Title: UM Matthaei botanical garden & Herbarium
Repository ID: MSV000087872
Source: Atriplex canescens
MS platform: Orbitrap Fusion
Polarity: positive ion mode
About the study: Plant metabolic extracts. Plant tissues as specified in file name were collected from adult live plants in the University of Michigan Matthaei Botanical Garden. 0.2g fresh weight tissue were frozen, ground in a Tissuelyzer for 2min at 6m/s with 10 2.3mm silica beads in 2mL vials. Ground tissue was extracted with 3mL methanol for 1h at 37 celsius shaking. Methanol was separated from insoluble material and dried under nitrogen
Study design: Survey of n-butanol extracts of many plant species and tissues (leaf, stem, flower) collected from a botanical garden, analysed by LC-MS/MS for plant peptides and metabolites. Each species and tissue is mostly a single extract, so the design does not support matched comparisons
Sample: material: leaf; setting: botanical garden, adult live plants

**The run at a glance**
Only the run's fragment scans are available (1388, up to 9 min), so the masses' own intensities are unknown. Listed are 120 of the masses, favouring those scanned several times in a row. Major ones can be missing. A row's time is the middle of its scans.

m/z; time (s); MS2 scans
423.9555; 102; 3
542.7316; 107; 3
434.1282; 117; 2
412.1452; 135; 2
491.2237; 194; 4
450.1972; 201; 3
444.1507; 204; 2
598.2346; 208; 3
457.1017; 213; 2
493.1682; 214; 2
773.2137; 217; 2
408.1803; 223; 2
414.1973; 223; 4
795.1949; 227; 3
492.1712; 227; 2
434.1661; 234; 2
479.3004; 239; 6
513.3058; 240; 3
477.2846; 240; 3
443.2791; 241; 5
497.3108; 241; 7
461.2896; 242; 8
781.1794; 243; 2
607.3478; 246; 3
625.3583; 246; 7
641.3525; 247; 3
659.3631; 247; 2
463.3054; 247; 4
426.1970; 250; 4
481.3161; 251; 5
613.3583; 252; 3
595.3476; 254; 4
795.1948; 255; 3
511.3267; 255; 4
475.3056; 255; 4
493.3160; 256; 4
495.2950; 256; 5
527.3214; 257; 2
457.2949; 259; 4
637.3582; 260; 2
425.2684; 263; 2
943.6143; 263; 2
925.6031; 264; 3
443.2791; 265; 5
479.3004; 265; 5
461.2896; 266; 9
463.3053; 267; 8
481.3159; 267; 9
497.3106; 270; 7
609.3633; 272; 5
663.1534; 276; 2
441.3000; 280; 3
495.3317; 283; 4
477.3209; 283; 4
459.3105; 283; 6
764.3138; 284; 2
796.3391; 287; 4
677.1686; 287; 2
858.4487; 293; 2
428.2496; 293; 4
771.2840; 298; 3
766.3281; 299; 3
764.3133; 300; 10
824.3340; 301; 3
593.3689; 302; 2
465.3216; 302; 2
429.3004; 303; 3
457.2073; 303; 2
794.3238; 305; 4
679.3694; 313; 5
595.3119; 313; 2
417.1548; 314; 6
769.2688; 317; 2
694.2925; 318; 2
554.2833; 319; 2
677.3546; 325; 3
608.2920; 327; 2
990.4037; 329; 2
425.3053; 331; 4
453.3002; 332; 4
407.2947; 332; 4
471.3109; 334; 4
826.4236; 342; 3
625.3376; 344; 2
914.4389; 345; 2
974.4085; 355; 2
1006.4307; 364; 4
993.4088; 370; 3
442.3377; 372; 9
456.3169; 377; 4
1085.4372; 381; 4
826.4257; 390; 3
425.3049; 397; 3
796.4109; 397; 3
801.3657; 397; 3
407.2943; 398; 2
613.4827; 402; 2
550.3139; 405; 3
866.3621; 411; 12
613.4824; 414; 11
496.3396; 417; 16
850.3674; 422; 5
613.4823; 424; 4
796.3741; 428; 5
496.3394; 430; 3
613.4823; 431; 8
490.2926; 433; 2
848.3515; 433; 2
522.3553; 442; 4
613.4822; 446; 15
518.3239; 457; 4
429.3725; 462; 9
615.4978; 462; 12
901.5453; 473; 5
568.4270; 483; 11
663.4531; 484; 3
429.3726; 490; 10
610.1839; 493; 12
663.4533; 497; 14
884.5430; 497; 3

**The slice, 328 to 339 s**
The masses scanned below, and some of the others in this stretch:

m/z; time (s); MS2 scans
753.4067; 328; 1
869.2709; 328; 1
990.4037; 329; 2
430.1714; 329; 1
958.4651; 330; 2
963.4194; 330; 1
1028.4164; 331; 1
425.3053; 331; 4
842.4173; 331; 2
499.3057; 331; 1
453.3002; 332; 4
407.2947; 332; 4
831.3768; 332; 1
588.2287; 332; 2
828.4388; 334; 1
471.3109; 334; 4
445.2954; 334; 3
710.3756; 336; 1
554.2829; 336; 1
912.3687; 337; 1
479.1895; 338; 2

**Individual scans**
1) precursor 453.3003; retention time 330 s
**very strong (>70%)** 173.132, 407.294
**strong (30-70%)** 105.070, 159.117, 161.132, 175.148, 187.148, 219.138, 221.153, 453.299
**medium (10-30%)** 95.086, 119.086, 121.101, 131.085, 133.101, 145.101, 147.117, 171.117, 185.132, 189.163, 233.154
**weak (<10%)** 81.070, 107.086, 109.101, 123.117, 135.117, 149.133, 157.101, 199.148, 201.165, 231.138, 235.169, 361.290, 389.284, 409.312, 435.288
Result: Composition C29H41O4+; not identified further.
Peaks:
81.070 = C6H9+
95.086 = C7H11+
105.070 = C8H9+
107.086 = C8H11+
109.101 = C8H13+
119.086 = C9H11+
121.101 = C9H13+
123.117 = C9H15+
131.085 = C10H11+
133.101 = C10H13+
135.117 = C10H15+
145.101 = C11H13+
147.117 = C11H15+
149.133 = C11H17+
157.101 = C12H13+
159.117 = C12H15+
161.132 = C12H17+
171.117 = C13H15+
173.132 = C13H17+
175.148 = C13H19+
185.132 = C14H17+
187.148 = C14H19+
189.163 = C14H21+
199.148 = C15H19+
201.165 = C15H21+
219.138 = C14H19O2+
221.153 = C14H21O2+
231.138 = C15H19O2+
233.154 = C15H21O2+
235.169 = C15H23O2+
361.290 = C27H37+ (loss of C2H4O4)
389.284 = C28H37O+ (loss of CH2O2 + H2O)
407.294 = C28H39O2+ (loss of CH2O2)
409.312 = C28H41O2+ (loss of CO2)
435.288 = C29H39O3+ (loss of H2O)
453.299 = C29H41O4+ precursor

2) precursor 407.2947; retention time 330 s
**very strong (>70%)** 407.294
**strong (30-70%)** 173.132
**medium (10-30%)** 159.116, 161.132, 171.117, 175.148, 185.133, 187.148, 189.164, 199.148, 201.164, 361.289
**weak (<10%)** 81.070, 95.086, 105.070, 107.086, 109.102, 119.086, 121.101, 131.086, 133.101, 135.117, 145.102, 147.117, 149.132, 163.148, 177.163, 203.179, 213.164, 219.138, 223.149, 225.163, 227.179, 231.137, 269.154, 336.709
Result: Composition C28H39O2+; not identified further.
Peaks:
81.070 = C6H9+
95.086 = C7H11+
105.070 = C8H9+
107.086 = C8H11+
109.102 = C8H13+
119.086 = C9H11+
121.101 = C9H13+
131.086 = C10H11+
133.101 = C10H13+
135.117 = C10H15+
145.102 = C11H13+
147.117 = C11H15+
149.132 = C11H17+
159.116 = C12H15+
161.132 = C12H17+
163.148 = C12H19+
171.117 = C13H15+
173.132 = C13H17+
175.148 = C13H19+
185.133 = C14H17+
187.148 = C14H19+
189.164 = C14H21+
199.148 = C15H19+
201.164 = C15H21+
203.179 = C15H23+
213.164 = C16H21+
219.138 = C14H19O2+
223.149 = C17H19+
225.163 = C17H21+
227.179 = C17H23+
231.137 = C15H19O2+
269.154 = C18H21O2+
361.289 = C27H37+ (loss of CH2O2)
407.294 = C28H39O2+ precursor

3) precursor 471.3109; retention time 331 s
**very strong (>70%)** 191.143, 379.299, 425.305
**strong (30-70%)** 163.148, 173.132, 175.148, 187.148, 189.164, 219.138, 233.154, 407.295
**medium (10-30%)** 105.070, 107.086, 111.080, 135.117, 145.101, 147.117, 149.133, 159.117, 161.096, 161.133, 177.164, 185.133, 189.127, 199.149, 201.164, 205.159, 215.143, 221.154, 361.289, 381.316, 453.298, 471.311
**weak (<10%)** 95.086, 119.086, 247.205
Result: Composition C29H43O5+; not identified further.
Peaks:
95.086 = C7H11+
105.070 = C8H9+
107.086 = C8H11+
111.080 = C7H11O+
119.086 = C9H11+
135.117 = C10H15+
145.101 = C11H13+
147.117 = C11H15+
149.133 = C11H17+
159.117 = C12H15+
161.096 = C11H13O+
161.133 = C12H17+
163.148 = C12H19+
173.132 = C13H17+
175.148 = C13H19+
177.164 = C13H21+
185.133 = C14H17+
187.148 = C14H19+
189.127 = C13H17O+
189.164 = C14H21+
191.143 = C13H19O+
199.149 = C15H19+
201.164 = C15H21+
205.159 = C14H21O+
215.143 = C15H19O+
219.138 = C14H19O2+
221.154 = C14H21O2+
233.154 = C15H21O2+
247.205 = C17H27O+
361.289 = C27H37+
379.299 = C27H39O+ (loss of C2H4O4)
381.316 = C27H41O+ (loss of C2H2O4)
407.295 = C28H39O2+ (loss of CH2O2 + H2O)
425.305 = C28H41O3+ (loss of CH2O2)
471.311 = C29H43O5+ precursor

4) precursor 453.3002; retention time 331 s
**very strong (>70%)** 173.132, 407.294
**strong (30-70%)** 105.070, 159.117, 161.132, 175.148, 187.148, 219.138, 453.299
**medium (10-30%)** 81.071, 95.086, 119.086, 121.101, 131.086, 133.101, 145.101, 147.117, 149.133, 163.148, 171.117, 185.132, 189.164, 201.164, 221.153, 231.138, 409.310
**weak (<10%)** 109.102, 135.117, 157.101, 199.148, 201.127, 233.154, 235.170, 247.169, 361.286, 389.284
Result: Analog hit: Dysolenticin B | CC(C)=CC1C=C(C2CCC3(C)C4=CCC5C(C)(C)C(=O)CCC5(C)C4CCC23C)C(=O)O1 | [M+H]+ | delta +1.9793 | +O -CH2. Formula C29H40O4, [M+H]+. The scaffold is a hypothesis.
Peaks:
119.086 = C9H11+
121.101 = C9H13+
131.086 = C10H11+
133.101 = C10H13+
135.117 = C10H15+
145.101 = C11H13+
147.117 = C11H15+
149.133 = C11H17+
157.101 = C12H13+
159.117 = C12H15+
161.132 = C12H17+
163.148 = C12H19+
171.117 = C13H15+
173.132 = C13H17+
175.148 = C13H19+
185.132 = C14H17+
187.148 = C14H19+
189.164 = C14H21+
199.148 = C15H19+
201.127 = C14H17O+
201.164 = C15H21+
219.138 = C14H19O2+
231.138 = C15H19O2+
233.154 = C15H21O2+
389.284 = C28H37O+ (loss of CH2O2 + H2O)
407.294 = C28H39O2+ (loss of CH2O2)
453.299 = C29H41O4+ precursor

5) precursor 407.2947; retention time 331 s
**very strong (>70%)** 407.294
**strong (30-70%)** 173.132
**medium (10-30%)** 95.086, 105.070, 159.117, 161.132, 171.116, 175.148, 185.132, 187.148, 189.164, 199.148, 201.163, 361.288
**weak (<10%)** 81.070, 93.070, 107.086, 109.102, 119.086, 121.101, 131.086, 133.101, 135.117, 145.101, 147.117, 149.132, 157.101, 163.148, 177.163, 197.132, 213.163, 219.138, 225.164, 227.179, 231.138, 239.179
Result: Composition C28H39O2+; not identified further. A better scan would help confirm this.
Peaks:
81.070 = C6H9+
93.070 = C7H9+
95.086 = C7H11+
105.070 = C8H9+
107.086 = C8H11+
109.102 = C8H13+
119.086 = C9H11+
121.101 = C9H13+
131.086 = C10H11+
133.101 = C10H13+
135.117 = C10H15+
145.101 = C11H13+
147.117 = C11H15+
149.132 = C11H17+
157.101 = C12H13+
159.117 = C12H15+
161.132 = C12H17+
163.148 = C12H19+
171.116 = C13H15+
173.132 = C13H17+
175.148 = C13H19+
177.163 = C13H21+
185.132 = C14H17+
187.148 = C14H19+
189.164 = C14H21+
197.132 = C15H17+
199.148 = C15H19+
201.163 = C15H21+
213.163 = C16H21+
219.138 = C14H19O2+
225.164 = C17H21+
227.179 = C17H23+
231.138 = C15H19O2+
239.179 = C18H23+
361.288 = C27H37+ (loss of CH2O2)
407.294 = C28H39O2+ precursor

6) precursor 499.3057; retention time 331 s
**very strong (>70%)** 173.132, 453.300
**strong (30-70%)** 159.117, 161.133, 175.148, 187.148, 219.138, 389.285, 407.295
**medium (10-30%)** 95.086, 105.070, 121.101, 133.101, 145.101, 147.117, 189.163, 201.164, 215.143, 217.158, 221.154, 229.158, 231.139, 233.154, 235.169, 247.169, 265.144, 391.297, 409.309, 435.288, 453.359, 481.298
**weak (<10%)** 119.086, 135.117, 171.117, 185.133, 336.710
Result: Composition C30H43O6+; not identified further.
Peaks:
95.086 = C7H11+
105.070 = C8H9+
119.086 = C9H11+
121.101 = C9H13+
133.101 = C10H13+
135.117 = C10H15+
145.101 = C11H13+
147.117 = C11H15+
159.117 = C12H15+
161.133 = C12H17+
171.117 = C13H15+
173.132 = C13H17+
175.148 = C13H19+
185.133 = C14H17+
187.148 = C14H19+
189.163 = C14H21+
201.164 = C15H21+
215.143 = C15H19O+
217.158 = C15H21O+
219.138 = C14H19O2+
221.154 = C14H21O2+
229.158 = C16H21O+
231.139 = C15H19O2+
233.154 = C15H21O2+
235.169 = C15H23O2+
247.169 = C16H23O2+
265.144 = C15H21O4+
389.285 = C28H37O+
407.295 = C28H39O2+ (loss of C2H4O4)
409.309 = C28H41O2+ (loss of C2H2O4)
435.288 = C29H39O3+ (loss of CH2O2 + H2O)
453.300 = C29H41O4+ (loss of CH2O2)

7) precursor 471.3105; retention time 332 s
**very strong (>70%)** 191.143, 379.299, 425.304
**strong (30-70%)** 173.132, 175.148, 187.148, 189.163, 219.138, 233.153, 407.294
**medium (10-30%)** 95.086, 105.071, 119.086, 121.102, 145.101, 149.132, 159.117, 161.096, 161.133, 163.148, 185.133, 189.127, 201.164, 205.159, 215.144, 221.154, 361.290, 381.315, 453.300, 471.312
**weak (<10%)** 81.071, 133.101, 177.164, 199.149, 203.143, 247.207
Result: Composition C29H43O5+; not identified further.
Peaks:
81.071 = C6H9+
95.086 = C7H11+
105.071 = C8H9+
119.086 = C9H11+
121.102 = C9H13+
133.101 = C10H13+
145.101 = C11H13+
149.132 = C11H17+
159.117 = C12H15+
161.096 = C11H13O+
161.133 = C12H17+
163.148 = C12H19+
173.132 = C13H17+
175.148 = C13H19+
177.164 = C13H21+
185.133 = C14H17+
187.148 = C14H19+
189.127 = C13H17O+
189.163 = C14H21+
191.143 = C13H19O+
199.149 = C15H19+
201.164 = C15H21+
203.143 = C14H19O+
205.159 = C14H21O+
215.144 = C15H19O+
219.138 = C14H19O2+
221.154 = C14H21O2+
233.153 = C15H21O2+
247.207 = C17H27O+
361.290 = C27H37+
379.299 = C27H39O+ (loss of C2H4O4)
381.315 = C27H41O+ (loss of C2H2O4)
407.294 = C28H39O2+ (loss of CH2O2 + H2O)
425.304 = C28H41O3+ (loss of CH2O2)
453.300 = C29H41O4+ (loss of H2O)
471.312 = C29H43O5+ precursor

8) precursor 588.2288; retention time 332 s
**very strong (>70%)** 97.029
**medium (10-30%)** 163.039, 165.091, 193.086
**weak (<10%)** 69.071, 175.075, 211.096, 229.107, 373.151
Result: C26H38NO14+; most likely C26H34O14 as [M+NH4]+. No structure assigned.
Peaks:
97.029 = C5H5O2+
163.039 = C9H7O3+
165.091 = C10H13O2+
175.075 = C11H11O2+
193.086 = C11H13O3+
229.107 = C11H17O5+
373.151 = C17H25O9+

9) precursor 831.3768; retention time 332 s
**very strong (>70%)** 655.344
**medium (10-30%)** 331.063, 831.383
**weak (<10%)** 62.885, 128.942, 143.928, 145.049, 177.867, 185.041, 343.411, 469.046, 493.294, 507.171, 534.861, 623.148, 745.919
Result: C41H60NaO16+; most likely C41H60O16 as [M+Na]+. No structure assigned.
Peaks:
145.049 = C6H9O4+
185.041 = C6H10NaO5+
331.063 = C11H16NaO10+
655.344 = C35H52NaO10+
831.383 = C41H60NaO16+ precursor
Structure candidates for C41H60O16 [M+Na]+, most likely first:
13% C=C1CCC2(C(=O)OC3OC(CO)C(O)C(O)C3O)CCC3(C)C(=CCC4C5(C)CC(O)C(OC6OC(C(=O)O)C(O)C(O)C6O)C(C)(C=O)C5CCC43C)C2C1
87% something else

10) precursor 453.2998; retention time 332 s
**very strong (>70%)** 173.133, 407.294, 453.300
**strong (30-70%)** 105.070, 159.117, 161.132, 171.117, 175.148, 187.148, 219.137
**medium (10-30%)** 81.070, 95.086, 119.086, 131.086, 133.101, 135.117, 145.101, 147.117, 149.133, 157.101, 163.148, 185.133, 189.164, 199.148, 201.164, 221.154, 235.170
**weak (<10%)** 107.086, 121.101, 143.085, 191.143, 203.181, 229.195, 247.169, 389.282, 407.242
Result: Composition C29H41O4+; not identified further.
Peaks:
81.070 = C6H9+
95.086 = C7H11+
105.070 = C8H9+
107.086 = C8H11+
119.086 = C9H11+
121.101 = C9H13+
131.086 = C10H11+
133.101 = C10H13+
135.117 = C10H15+
143.085 = C11H11+
145.101 = C11H13+
147.117 = C11H15+
149.133 = C11H17+
157.101 = C12H13+
159.117 = C12H15+
161.132 = C12H17+
163.148 = C12H19+
171.117 = C13H15+
173.133 = C13H17+
175.148 = C13H19+
185.133 = C14H17+
187.148 = C14H19+
189.164 = C14H21+
191.143 = C13H19O+
199.148 = C15H19+
201.164 = C15H21+
203.181 = C15H23+
219.137 = C14H19O2+
221.154 = C14H21O2+
229.195 = C17H25+
235.170 = C15H23O2+
247.169 = C16H23O2+
407.294 = C28H39O2+ (loss of CH2O2)
453.300 = C29H41O4+ precursor

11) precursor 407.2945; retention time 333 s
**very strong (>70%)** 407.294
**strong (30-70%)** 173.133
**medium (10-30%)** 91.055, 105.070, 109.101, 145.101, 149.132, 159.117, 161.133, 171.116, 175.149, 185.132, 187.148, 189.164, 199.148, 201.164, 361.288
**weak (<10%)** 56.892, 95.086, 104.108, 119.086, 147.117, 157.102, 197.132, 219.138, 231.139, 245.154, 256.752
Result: Composition C28H39O2+; not identified further.
Peaks:
91.055 = C7H7+
95.086 = C7H11+
105.070 = C8H9+
109.101 = C8H13+
119.086 = C9H11+
145.101 = C11H13+
147.117 = C11H15+
149.132 = C11H17+
157.102 = C12H13+
159.117 = C12H15+
161.133 = C12H17+
171.116 = C13H15+
173.133 = C13H17+
175.149 = C13H19+
185.132 = C14H17+
187.148 = C14H19+
189.164 = C14H21+
197.132 = C15H17+
199.148 = C15H19+
201.164 = C15H21+
219.138 = C14H19O2+
231.139 = C15H19O2+
245.154 = C16H21O2+
361.288 = C27H37+ (loss of CH2O2)
407.294 = C28H39O2+ precursor

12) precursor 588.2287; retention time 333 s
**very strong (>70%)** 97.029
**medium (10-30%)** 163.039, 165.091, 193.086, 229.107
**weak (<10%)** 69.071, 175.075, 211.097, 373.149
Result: C26H38NO14+; most likely C26H34O14 as [M+NH4]+. No structure assigned.
Peaks:
97.029 = C5H5O2+
163.039 = C9H7O3+
165.091 = C10H13O2+
175.075 = C11H11O2+
193.086 = C11H13O3+
229.107 = C11H17O5+
373.149 = C17H25O9+

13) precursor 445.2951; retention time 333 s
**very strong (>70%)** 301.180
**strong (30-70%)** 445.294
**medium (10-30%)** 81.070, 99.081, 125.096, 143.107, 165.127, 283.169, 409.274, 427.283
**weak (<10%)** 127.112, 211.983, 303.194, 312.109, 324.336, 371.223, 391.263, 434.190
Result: Composition C27H41O5+; not identified further.
Peaks:
81.070 = C6H9+
99.081 = C6H11O+
125.096 = C8H13O+
127.112 = C8H15O+
143.107 = C8H15O2+
165.127 = C11H17O+
283.169 = C19H23O2+
301.180 = C19H25O3+
371.223 = C23H31O4+ (loss of C4H10O)
391.263 = C27H35O2+ (loss of 3 H2O)
409.274 = C27H37O3+ (loss of 2 H2O)
427.283 = C27H39O4+ (loss of H2O)
445.294 = C27H41O5+ precursor

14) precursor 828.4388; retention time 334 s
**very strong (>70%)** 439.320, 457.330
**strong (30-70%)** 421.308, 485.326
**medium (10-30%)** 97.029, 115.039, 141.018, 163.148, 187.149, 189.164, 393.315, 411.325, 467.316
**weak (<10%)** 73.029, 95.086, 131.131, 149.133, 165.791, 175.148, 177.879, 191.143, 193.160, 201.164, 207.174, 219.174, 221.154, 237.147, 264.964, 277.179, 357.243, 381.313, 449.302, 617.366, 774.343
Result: C41H66NO16+; most likely C41H62O16 as [M+NH4]+. No structure assigned.
Peaks:
73.029 = C3H5O2+
95.086 = C7H11+
97.029 = C5H5O2+
115.039 = C5H7O3+
141.018 = C6H5O4+
149.133 = C11H17+
163.148 = C12H19+
175.148 = C13H19+
187.149 = C14H19+
189.164 = C14H21+
191.143 = C13H19O+
193.160 = C13H21O+
201.164 = C15H21+
207.174 = C14H23O+
219.174 = C15H23O+
221.154 = C14H21O2+
277.179 = C17H25O3+
357.243 = C23H33O3+
393.315 = C28H41O+
411.325 = C28H43O2+
439.320 = C29H43O3+
457.330 = C29H45O4+
467.316 = C30H43O4+
485.326 = C30H45O5+
617.366 = C35H53O9+
Structure candidates for C41H62O16 [M+NH4]+, most likely first:
7% CC1(C)CCC2(C(=O)OC3OC(C(=O)O)C(O)C(O)C3O)CCC3(C)C(=CCC4C5(C)CC(O)C(OC6OCC(O)C(O)C6O)C(C)(C(=O)O)C5CCC43C)C2C1 (in silico)
4% CC1(C)CCC2(C(=O)OC3OCC(O)C(O)C3O)CCC3(C)C(=CCC4C5(C)CC(O)C(OC6OC(C(=O)O)C(O)C(O)C6O)C(C)(C(=O)O)C5CCC43C)C2C1 (in silico)
89% something else

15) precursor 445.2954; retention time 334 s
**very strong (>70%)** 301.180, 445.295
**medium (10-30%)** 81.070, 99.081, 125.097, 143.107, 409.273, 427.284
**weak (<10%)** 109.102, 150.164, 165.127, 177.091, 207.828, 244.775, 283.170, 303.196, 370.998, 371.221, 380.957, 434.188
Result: Composition C27H41O5+; not identified further.
Peaks:
81.070 = C6H9+
99.081 = C6H11O+
109.102 = C8H13+
125.097 = C8H13O+
143.107 = C8H15O2+
165.127 = C11H17O+
177.091 = C11H13O2+
283.170 = C19H23O2+
301.180 = C19H25O3+
303.196 = C19H27O3+
371.221 = C23H31O4+ (loss of C4H10O)
409.273 = C27H37O3+ (loss of 2 H2O)
427.284 = C27H39O4+ (loss of H2O)
445.295 = C27H41O5+ precursor

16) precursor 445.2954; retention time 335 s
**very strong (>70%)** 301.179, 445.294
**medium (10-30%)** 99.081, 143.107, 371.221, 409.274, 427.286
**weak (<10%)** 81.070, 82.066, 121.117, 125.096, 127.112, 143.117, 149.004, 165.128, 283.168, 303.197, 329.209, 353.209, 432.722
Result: Composition C27H41O5+; not identified further. Class: Steroids and steroid derivatives.
Peaks:
81.070 = C6H9+
99.081 = C6H11O+
125.096 = C8H13O+
127.112 = C8H15O+
143.107 = C8H15O2+
165.128 = C11H17O+
283.168 = C19H23O2+
301.179 = C19H25O3+
303.197 = C19H27O3+
371.221 = C23H31O4+ (loss of C4H10O)
409.274 = C27H37O3+ (loss of 2 H2O)
427.286 = C27H39O4+ (loss of H2O)
445.294 = C27H41O5+ precursor

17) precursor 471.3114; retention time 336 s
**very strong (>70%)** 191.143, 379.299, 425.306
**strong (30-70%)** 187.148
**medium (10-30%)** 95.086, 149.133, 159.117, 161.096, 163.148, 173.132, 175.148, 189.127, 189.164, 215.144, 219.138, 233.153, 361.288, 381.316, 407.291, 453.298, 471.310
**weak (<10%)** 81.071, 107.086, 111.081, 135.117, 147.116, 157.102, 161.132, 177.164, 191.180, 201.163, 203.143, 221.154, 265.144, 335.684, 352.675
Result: Composition C29H43O5+; not identified further.
Peaks:
81.071 = C6H9+
95.086 = C7H11+
107.086 = C8H11+
111.081 = C7H11O+
135.117 = C10H15+
147.116 = C11H15+
149.133 = C11H17+
157.102 = C12H13+
159.117 = C12H15+
161.096 = C11H13O+
161.132 = C12H17+
163.148 = C12H19+
173.132 = C13H17+
175.148 = C13H19+
177.164 = C13H21+
187.148 = C14H19+
189.127 = C13H17O+
189.164 = C14H21+
191.143 = C13H19O+
191.180 = C14H23+
201.163 = C15H21+
203.143 = C14H19O+
215.144 = C15H19O+
219.138 = C14H19O2+
221.154 = C14H21O2+
233.153 = C15H21O2+
265.144 = C15H21O4+
361.288 = C27H37+
379.299 = C27H39O+ (loss of C2H4O4)
381.316 = C27H41O+ (loss of C2H2O4)
425.306 = C28H41O3+ (loss of CH2O2)
453.298 = C29H41O4+ (loss of H2O)
471.310 = C29H43O5+ precursor

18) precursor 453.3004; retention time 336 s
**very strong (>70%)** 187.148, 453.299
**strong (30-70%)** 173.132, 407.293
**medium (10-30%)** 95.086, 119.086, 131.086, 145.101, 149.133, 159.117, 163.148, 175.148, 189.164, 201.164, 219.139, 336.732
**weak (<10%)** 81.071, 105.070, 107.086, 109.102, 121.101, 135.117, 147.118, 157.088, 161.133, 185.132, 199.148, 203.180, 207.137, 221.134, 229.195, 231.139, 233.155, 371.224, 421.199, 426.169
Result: Composition C29H41O4+; not identified further.
Peaks:
81.071 = C6H9+
95.086 = C7H11+
105.070 = C8H9+
107.086 = C8H11+
109.102 = C8H13+
119.086 = C9H11+
121.101 = C9H13+
131.086 = C10H11+
135.117 = C10H15+
145.101 = C11H13+
147.118 = C11H15+
149.133 = C11H17+
159.117 = C12H15+
161.133 = C12H17+
163.148 = C12H19+
173.132 = C13H17+
175.148 = C13H19+
185.132 = C14H17+
187.148 = C14H19+
189.164 = C14H21+
199.148 = C15H19+
201.164 = C15H21+
203.180 = C15H23+
219.139 = C14H19O2+
221.134 = C17H17+
229.195 = C17H25+
231.139 = C15H19O2+
233.155 = C15H21O2+
407.293 = C28H39O2+ (loss of CH2O2)
453.299 = C29H41O4+ precursor

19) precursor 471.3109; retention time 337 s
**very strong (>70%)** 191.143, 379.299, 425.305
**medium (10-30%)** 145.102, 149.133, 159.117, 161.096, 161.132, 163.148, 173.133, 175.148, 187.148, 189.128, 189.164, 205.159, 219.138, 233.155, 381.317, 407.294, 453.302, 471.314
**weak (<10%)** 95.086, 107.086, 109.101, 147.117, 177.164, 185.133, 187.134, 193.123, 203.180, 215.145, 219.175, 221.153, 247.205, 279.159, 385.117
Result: Composition C29H43O5+; not identified further.
Peaks:
95.086 = C7H11+
107.086 = C8H11+
109.101 = C8H13+
145.102 = C11H13+
147.117 = C11H15+
149.133 = C11H17+
159.117 = C12H15+
161.096 = C11H13O+
161.132 = C12H17+
163.148 = C12H19+
173.133 = C13H17+
175.148 = C13H19+
177.164 = C13H21+
185.133 = C14H17+
187.148 = C14H19+
189.128 = C13H17O+
189.164 = C14H21+
191.143 = C13H19O+
193.123 = C12H17O2+
203.180 = C15H23+
205.159 = C14H21O+
219.138 = C14H19O2+
219.175 = C15H23O+
221.153 = C14H21O2+
233.155 = C15H21O2+
247.205 = C17H27O+
279.159 = C16H23O4+
379.299 = C27H39O+ (loss of C2H4O4)
381.317 = C27H41O+ (loss of C2H2O4)
407.294 = C28H39O2+ (loss of CH2O2 + H2O)
425.305 = C28H41O3+ (loss of CH2O2)
453.302 = C29H41O4+ (loss of H2O)
471.314 = C29H43O5+ precursor

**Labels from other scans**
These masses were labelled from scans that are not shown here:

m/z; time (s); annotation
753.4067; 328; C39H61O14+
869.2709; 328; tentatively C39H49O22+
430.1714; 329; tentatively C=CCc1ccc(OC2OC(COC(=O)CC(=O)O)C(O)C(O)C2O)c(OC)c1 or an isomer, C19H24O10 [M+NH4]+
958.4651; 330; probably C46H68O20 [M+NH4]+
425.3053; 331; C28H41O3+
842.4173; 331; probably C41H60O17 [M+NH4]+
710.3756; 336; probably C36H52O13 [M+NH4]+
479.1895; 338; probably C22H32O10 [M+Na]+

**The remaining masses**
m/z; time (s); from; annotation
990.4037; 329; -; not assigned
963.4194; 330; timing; probably [M+Na]+ of the molecule that gives 958.4651 (C46H68O20)
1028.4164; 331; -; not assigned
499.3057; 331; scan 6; C30H43O6+
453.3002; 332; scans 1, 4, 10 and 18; probably C29H40O4 [M+H]+
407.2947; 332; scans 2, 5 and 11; C28H39O2+
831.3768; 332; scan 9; probably C41H60O16 [M+Na]+
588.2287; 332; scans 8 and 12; probably C26H34O14 [M+NH4]+
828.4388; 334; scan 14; probably C41H62O16 [M+NH4]+
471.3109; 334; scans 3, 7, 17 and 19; C29H43O5+
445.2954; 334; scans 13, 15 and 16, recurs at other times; C27H41O5+ (perhaps background, or a peak's tail)
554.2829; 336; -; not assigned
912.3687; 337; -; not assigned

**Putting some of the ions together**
- At 330 s, 2 masses probably come from one molecule, C46H68O20: 958.4651 [M+NH4]+ and 963.4194 [M+Na]+.